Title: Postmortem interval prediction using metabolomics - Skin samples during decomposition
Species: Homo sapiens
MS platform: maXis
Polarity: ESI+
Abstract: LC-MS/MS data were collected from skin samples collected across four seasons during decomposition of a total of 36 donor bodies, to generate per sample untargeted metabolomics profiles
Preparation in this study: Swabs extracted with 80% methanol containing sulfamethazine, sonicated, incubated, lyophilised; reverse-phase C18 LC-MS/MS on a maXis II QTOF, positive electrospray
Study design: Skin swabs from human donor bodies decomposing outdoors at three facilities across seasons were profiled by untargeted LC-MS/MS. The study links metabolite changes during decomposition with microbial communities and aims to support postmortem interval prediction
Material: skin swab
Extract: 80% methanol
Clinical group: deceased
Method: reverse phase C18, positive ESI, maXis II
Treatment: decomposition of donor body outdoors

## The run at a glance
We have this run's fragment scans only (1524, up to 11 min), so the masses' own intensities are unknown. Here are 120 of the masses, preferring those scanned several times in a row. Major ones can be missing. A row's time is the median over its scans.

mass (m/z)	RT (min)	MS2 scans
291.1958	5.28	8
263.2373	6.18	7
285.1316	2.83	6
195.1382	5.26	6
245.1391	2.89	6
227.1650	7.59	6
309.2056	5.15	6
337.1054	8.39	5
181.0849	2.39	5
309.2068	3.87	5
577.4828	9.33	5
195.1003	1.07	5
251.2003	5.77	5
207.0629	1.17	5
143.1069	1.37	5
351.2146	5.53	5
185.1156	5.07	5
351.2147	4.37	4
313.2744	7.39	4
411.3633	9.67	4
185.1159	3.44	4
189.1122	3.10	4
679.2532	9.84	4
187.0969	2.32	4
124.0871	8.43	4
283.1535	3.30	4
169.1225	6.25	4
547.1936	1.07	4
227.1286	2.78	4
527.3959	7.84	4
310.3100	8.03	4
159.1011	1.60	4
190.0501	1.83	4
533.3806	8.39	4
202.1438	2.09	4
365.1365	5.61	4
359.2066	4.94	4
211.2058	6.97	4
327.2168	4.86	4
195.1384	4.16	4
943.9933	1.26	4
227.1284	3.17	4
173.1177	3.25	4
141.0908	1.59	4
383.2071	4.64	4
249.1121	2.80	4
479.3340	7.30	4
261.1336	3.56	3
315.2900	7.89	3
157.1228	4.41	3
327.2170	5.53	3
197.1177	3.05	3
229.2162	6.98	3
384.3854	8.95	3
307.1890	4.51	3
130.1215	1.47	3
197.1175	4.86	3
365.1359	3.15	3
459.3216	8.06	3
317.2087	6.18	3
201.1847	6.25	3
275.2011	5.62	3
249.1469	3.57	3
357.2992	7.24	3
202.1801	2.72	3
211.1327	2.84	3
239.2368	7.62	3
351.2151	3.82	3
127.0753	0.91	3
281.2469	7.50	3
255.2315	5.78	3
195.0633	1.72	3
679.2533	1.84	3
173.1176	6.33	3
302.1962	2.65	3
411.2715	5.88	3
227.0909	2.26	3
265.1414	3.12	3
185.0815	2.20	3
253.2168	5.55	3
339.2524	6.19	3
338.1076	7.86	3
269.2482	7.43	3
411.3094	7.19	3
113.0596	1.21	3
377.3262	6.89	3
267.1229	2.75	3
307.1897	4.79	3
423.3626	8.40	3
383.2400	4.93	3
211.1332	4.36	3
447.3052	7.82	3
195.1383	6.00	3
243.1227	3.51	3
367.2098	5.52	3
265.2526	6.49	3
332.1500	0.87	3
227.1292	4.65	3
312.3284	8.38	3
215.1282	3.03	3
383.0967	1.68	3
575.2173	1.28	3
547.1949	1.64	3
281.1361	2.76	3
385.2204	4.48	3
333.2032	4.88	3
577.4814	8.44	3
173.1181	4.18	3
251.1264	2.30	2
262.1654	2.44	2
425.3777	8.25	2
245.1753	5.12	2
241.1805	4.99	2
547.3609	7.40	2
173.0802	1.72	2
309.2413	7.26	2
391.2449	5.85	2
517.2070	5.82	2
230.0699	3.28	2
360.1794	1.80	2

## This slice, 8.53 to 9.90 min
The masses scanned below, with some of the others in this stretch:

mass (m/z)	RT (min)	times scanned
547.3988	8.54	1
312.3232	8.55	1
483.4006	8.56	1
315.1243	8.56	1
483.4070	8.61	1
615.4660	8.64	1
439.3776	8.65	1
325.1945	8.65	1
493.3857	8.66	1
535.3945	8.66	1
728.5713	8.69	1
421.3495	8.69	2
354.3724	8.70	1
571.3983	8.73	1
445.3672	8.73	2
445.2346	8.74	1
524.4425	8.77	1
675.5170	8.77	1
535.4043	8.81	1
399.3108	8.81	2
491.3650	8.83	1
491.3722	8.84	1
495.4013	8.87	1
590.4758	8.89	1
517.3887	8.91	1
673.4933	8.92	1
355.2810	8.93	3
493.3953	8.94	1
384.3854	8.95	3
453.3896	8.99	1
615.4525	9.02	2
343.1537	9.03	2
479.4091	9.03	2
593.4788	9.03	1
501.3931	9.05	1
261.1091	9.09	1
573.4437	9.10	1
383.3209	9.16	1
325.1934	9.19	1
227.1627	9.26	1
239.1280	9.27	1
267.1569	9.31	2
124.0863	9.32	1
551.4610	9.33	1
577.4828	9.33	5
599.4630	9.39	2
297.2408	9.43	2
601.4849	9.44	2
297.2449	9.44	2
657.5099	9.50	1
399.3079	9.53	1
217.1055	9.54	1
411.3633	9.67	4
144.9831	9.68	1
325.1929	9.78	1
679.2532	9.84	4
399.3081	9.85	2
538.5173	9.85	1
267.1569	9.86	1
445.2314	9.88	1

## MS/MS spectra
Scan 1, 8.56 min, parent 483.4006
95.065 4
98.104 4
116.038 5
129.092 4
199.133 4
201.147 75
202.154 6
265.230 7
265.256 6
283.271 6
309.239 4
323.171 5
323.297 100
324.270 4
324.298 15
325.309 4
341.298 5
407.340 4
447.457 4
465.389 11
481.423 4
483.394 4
Tentative composition C29H55O5+.
Annotated peaks:
129.092 = C7H13O2+
201.147 = C11H21O3+
309.239 = C19H33O3+
323.297 = C21H39O2+
325.309 = C21H41O2+

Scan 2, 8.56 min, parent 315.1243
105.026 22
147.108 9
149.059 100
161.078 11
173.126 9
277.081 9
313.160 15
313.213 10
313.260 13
[M+H]+ of C18H18O5; best candidate, uncertain: Diethylene glycol dibenzoate, O=C(OCCOCCOC(=O)c1ccccc1)c1ccccc1. A better scan would help confirm this. Estimated probability 0.62.
Structure candidates for C18H18O5 [M+H]+, most likely first:
Diethylene glycol dibenzoate, O=C(OCCOCCOC(=O)c1ccccc1)c1ccccc1, p=62%
something else, p=38%
Annotated peaks:
149.059 = C9H9O2+

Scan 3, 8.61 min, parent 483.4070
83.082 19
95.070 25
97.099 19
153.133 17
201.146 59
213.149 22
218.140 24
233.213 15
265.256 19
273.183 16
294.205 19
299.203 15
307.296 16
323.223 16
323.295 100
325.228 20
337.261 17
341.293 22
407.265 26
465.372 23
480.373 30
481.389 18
Tentative composition C29H55O5+. A better scan would help confirm this. Much of the strong signal is not assigned to this ion.

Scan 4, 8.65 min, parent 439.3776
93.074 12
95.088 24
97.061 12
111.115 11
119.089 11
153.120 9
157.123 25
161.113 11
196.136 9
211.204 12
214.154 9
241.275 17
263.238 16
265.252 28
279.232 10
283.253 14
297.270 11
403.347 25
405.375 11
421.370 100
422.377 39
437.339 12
Tentative composition C27H51O4+. Estimated probability 0.60.
Annotated peaks:
157.123 = C9H17O2+
211.204 = C14H27O+
263.238 = C18H31O+
265.252 = C18H33O+
279.232 = C18H31O2+
421.370 = C27H49O3+ (loss of H2O)

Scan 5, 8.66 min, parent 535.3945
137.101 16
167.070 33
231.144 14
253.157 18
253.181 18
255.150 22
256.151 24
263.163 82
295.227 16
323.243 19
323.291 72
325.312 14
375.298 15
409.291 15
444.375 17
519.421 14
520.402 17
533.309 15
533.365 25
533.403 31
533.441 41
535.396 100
Tentative composition C30H56NaO6+. Another ion of the same compound would help confirm this.

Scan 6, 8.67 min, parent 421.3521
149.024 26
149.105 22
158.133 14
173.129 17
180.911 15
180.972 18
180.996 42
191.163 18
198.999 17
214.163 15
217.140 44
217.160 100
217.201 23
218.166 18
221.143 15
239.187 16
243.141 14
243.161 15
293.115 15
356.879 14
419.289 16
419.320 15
Tentative composition C23H49O6+. This spectrum alone may not be enough to confirm it.

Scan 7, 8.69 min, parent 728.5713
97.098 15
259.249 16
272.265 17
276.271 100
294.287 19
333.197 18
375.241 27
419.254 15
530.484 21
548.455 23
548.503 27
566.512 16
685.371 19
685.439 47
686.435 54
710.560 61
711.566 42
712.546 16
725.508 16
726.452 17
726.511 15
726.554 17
Tentatively the lipid HexCer 35:2;O3 (C41H77NO9, [M+H]+). A better scan would help confirm this. Estimated probability 0.67.
Annotated peaks:
276.271 = C19H34N+
548.455 = C30H62NO7+
548.503 = C35H66NO3+
566.512 = C35H68NO4+
710.560 = C41H76NO8+ (loss of H2O)

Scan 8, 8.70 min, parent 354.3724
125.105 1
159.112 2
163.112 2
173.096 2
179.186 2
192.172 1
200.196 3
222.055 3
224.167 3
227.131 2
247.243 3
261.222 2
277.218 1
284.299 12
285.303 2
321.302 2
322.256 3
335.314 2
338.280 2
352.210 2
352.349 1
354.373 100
Tentative composition C23H48NO+. A better scan would help confirm this.

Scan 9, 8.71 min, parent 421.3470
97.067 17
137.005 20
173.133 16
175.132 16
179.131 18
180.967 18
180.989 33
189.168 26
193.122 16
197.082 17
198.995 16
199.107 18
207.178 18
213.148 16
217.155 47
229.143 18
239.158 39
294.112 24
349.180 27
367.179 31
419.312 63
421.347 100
Tentative composition C30H45O+. A better scan would help confirm this. Much of the strong signal is not assigned to this ion.

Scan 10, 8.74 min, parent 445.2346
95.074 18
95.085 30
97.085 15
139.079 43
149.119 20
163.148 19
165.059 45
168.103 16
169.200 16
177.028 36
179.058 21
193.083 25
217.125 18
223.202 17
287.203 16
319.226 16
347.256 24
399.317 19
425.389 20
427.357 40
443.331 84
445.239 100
Mass differences fit H3PO4 to 347.256.

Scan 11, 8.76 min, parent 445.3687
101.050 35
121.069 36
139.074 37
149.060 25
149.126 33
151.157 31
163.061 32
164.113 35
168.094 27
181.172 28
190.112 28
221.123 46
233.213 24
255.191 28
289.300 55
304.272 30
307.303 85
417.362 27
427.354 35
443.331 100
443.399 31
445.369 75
Tentative composition C29H49O3+. A better scan would help confirm this. Much of the strong signal is not assigned to this ion.

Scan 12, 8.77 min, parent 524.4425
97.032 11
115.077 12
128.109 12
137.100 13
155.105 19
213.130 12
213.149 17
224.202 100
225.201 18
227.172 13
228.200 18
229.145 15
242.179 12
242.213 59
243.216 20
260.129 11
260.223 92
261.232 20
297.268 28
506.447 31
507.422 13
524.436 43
Mass differences fit NH3 to 507.422. By mass alone: 128.109 C7H14NO+.

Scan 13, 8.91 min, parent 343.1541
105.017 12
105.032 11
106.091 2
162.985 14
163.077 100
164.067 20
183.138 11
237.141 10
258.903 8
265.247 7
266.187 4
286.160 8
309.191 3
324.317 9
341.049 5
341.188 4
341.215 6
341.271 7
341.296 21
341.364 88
[M+H]+ of C20H22O5; best candidate, uncertain: Di(propylene glycol) dibenzoate, CC(COCC(C)OC(=O)c1ccccc1)OC(=O)c1ccccc1.

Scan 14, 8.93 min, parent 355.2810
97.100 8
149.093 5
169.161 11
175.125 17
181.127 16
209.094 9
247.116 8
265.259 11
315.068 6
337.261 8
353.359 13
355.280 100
Tentative composition C21H39O4+. A better scan would help confirm this.

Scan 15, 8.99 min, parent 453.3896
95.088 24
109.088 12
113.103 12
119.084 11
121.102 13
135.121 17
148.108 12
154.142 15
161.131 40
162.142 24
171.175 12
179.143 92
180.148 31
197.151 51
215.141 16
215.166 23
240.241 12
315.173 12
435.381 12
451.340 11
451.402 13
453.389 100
Tentative composition C28H53O4+. A better scan would help confirm this.

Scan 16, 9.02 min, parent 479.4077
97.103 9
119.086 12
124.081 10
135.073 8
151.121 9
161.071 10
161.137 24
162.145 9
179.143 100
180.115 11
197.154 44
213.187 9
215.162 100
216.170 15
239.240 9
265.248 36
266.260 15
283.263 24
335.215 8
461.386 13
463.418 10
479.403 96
Candidate ion formulas, none certain: C30H55O4+, score 0.67. If right, neutral C30H54O4, [M+H]+. Under C30H55O4+: assigned product ions: 283.263 C18H35O2+, 239.240 C16H31O+, 215.162 C12H23O3+, 213.187 C13H25O2+, 197.154 C12H21O2+, 179.143 C12H19O+, 119.086 C9H11+, 97.103 C7H13+.

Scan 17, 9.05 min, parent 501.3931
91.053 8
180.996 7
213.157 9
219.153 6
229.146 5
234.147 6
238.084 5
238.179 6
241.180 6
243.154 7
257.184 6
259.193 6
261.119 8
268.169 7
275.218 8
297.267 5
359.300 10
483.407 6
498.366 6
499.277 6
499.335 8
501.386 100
Tentative composition C30H54NaO4+. Another ion of the same compound would help confirm this.

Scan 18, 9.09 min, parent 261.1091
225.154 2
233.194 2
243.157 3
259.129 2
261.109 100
Ion formula C13H18NaO4+; adduct and structure open. Another ion of the same compound would help confirm this.

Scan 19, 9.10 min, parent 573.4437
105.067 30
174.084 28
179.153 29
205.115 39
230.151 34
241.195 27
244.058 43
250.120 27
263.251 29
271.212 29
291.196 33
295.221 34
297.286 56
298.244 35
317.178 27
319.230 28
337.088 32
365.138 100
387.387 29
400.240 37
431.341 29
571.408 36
Tentative composition C34H62NaO5+. Another ion of the same compound would help confirm this.

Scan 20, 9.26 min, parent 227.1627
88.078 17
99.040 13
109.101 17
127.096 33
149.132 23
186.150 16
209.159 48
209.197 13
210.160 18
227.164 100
Tentative composition C13H23O3+.

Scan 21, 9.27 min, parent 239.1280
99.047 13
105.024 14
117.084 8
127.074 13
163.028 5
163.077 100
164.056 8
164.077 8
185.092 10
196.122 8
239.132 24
Ion formula C13H19O4+; adduct and structure open. A better scan would help confirm this. Much of the strong signal is not assigned to this ion.

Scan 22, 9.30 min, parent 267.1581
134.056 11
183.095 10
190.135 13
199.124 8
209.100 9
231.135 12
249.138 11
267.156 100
Tentative composition C15H23O4+. A better scan would help confirm this.

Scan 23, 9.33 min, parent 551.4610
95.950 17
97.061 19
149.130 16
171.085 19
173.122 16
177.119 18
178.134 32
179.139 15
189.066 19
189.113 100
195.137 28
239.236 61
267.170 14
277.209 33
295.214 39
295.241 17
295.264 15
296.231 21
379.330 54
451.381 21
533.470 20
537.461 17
Tentative composition C34H63O5+. A better scan would help confirm this. Much of the strong signal is not assigned to this ion.

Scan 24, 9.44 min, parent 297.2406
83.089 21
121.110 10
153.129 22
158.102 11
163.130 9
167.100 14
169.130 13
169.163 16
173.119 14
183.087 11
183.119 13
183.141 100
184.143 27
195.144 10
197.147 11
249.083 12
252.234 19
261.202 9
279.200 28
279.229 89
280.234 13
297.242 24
Tentative composition C18H33O3+. A better scan would help confirm this. Much of the strong signal is not assigned to this ion.

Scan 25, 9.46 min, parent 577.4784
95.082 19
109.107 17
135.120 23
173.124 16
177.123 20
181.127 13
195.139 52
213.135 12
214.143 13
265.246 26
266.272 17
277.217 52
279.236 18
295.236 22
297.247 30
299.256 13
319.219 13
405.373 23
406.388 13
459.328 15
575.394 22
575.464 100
Tentative composition C36H65O5+. A better scan would help confirm this. Much of the strong signal is not assigned to this ion.

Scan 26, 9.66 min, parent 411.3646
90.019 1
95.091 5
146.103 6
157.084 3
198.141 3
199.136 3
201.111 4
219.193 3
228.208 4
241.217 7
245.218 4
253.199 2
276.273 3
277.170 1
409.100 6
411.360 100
Tentative composition C29H47O+. A better scan would help confirm this.

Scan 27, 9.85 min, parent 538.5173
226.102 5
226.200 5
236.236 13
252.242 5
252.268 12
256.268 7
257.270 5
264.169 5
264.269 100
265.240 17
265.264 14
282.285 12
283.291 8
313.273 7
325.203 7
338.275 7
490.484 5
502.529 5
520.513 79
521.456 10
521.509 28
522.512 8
Tentatively the lipid Cer 34:1;O2 (C34H67NO3, [M+H]+). Estimated probability 0.55.
Annotated peaks:
236.236 = C16H30N+
252.268 = C17H34N+
264.269 = C18H34N+
313.273 = C19H37O3+
520.513 = C34H66NO2+ (loss of H2O)

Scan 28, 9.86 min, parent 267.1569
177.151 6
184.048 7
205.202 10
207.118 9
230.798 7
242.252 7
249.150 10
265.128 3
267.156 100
Ion formula C13H24NaO4+; adduct and structure open. A better scan would help confirm this.

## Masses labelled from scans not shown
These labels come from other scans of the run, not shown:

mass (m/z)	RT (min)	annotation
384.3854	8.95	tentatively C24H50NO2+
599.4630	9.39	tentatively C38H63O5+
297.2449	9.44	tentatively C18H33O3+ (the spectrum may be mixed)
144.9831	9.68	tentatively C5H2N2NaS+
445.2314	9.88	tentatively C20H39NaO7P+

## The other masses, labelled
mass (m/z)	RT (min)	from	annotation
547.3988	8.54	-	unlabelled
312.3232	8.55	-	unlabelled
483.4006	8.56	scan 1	tentatively C29H55O5+
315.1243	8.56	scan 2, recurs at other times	tentatively Diethylene glycol dibenzoate, C18H18O5 [M+H]+, usually a lab contaminant (perhaps background, or a peak's tail)
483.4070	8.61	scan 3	tentatively C29H55O5+ (the spectrum may be mixed)
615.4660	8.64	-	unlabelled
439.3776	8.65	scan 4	tentatively C27H51O4+
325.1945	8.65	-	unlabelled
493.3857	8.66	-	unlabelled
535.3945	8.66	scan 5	tentatively C30H56NaO6+
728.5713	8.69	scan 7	tentatively HexCer 35:2;O3, C41H77NO9 [M+H]+
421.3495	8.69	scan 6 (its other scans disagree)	tentatively C23H49O6+
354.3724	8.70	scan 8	tentatively C23H48NO+
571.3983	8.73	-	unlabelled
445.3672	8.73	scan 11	tentatively C29H49O3+ (the spectrum may be mixed)
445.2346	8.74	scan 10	unlabelled
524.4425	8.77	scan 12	unlabelled
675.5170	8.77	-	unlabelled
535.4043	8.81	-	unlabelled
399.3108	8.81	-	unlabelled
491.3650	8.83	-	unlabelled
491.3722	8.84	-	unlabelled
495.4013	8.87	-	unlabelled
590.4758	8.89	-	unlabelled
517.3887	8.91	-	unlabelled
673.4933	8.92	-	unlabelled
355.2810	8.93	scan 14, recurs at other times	tentatively C21H39O4+ (perhaps background, or a peak's tail)
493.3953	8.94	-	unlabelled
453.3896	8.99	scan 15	tentatively C28H53O4+
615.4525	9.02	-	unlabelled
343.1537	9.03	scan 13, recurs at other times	tentatively Di(propylene glycol) dibenzoate, C20H22O5 [M+H]+, usually a lab contaminant (perhaps background, or a peak's tail)
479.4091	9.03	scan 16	unlabelled
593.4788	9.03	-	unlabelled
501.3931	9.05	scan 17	tentatively C30H54NaO4+
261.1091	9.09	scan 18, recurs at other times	probably C13H18NaO4+ (perhaps background, or a peak's tail)
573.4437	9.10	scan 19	tentatively C34H62NaO5+
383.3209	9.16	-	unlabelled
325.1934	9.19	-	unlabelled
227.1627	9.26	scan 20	tentatively C13H23O3+
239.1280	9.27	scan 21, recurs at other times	probably C13H19O4+ (the spectrum may be mixed) (perhaps background, or a peak's tail)
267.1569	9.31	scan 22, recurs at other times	tentatively C15H23O4+ (perhaps background, or a peak's tail)
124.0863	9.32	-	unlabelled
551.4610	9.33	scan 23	tentatively C34H63O5+ (the spectrum may be mixed)
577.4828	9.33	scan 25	tentatively C36H65O5+ (the spectrum may be mixed)
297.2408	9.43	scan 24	tentatively C18H33O3+ (the spectrum may be mixed)
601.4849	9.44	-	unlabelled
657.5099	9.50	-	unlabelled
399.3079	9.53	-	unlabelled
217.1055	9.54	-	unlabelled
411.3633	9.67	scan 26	tentatively C29H47O+
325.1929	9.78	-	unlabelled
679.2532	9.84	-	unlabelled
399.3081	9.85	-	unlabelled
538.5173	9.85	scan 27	tentatively Cer 34:1;O2, C34H67NO3 [M+H]+
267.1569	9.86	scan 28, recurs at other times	probably C13H24NaO4+ (perhaps background, or a peak's tail)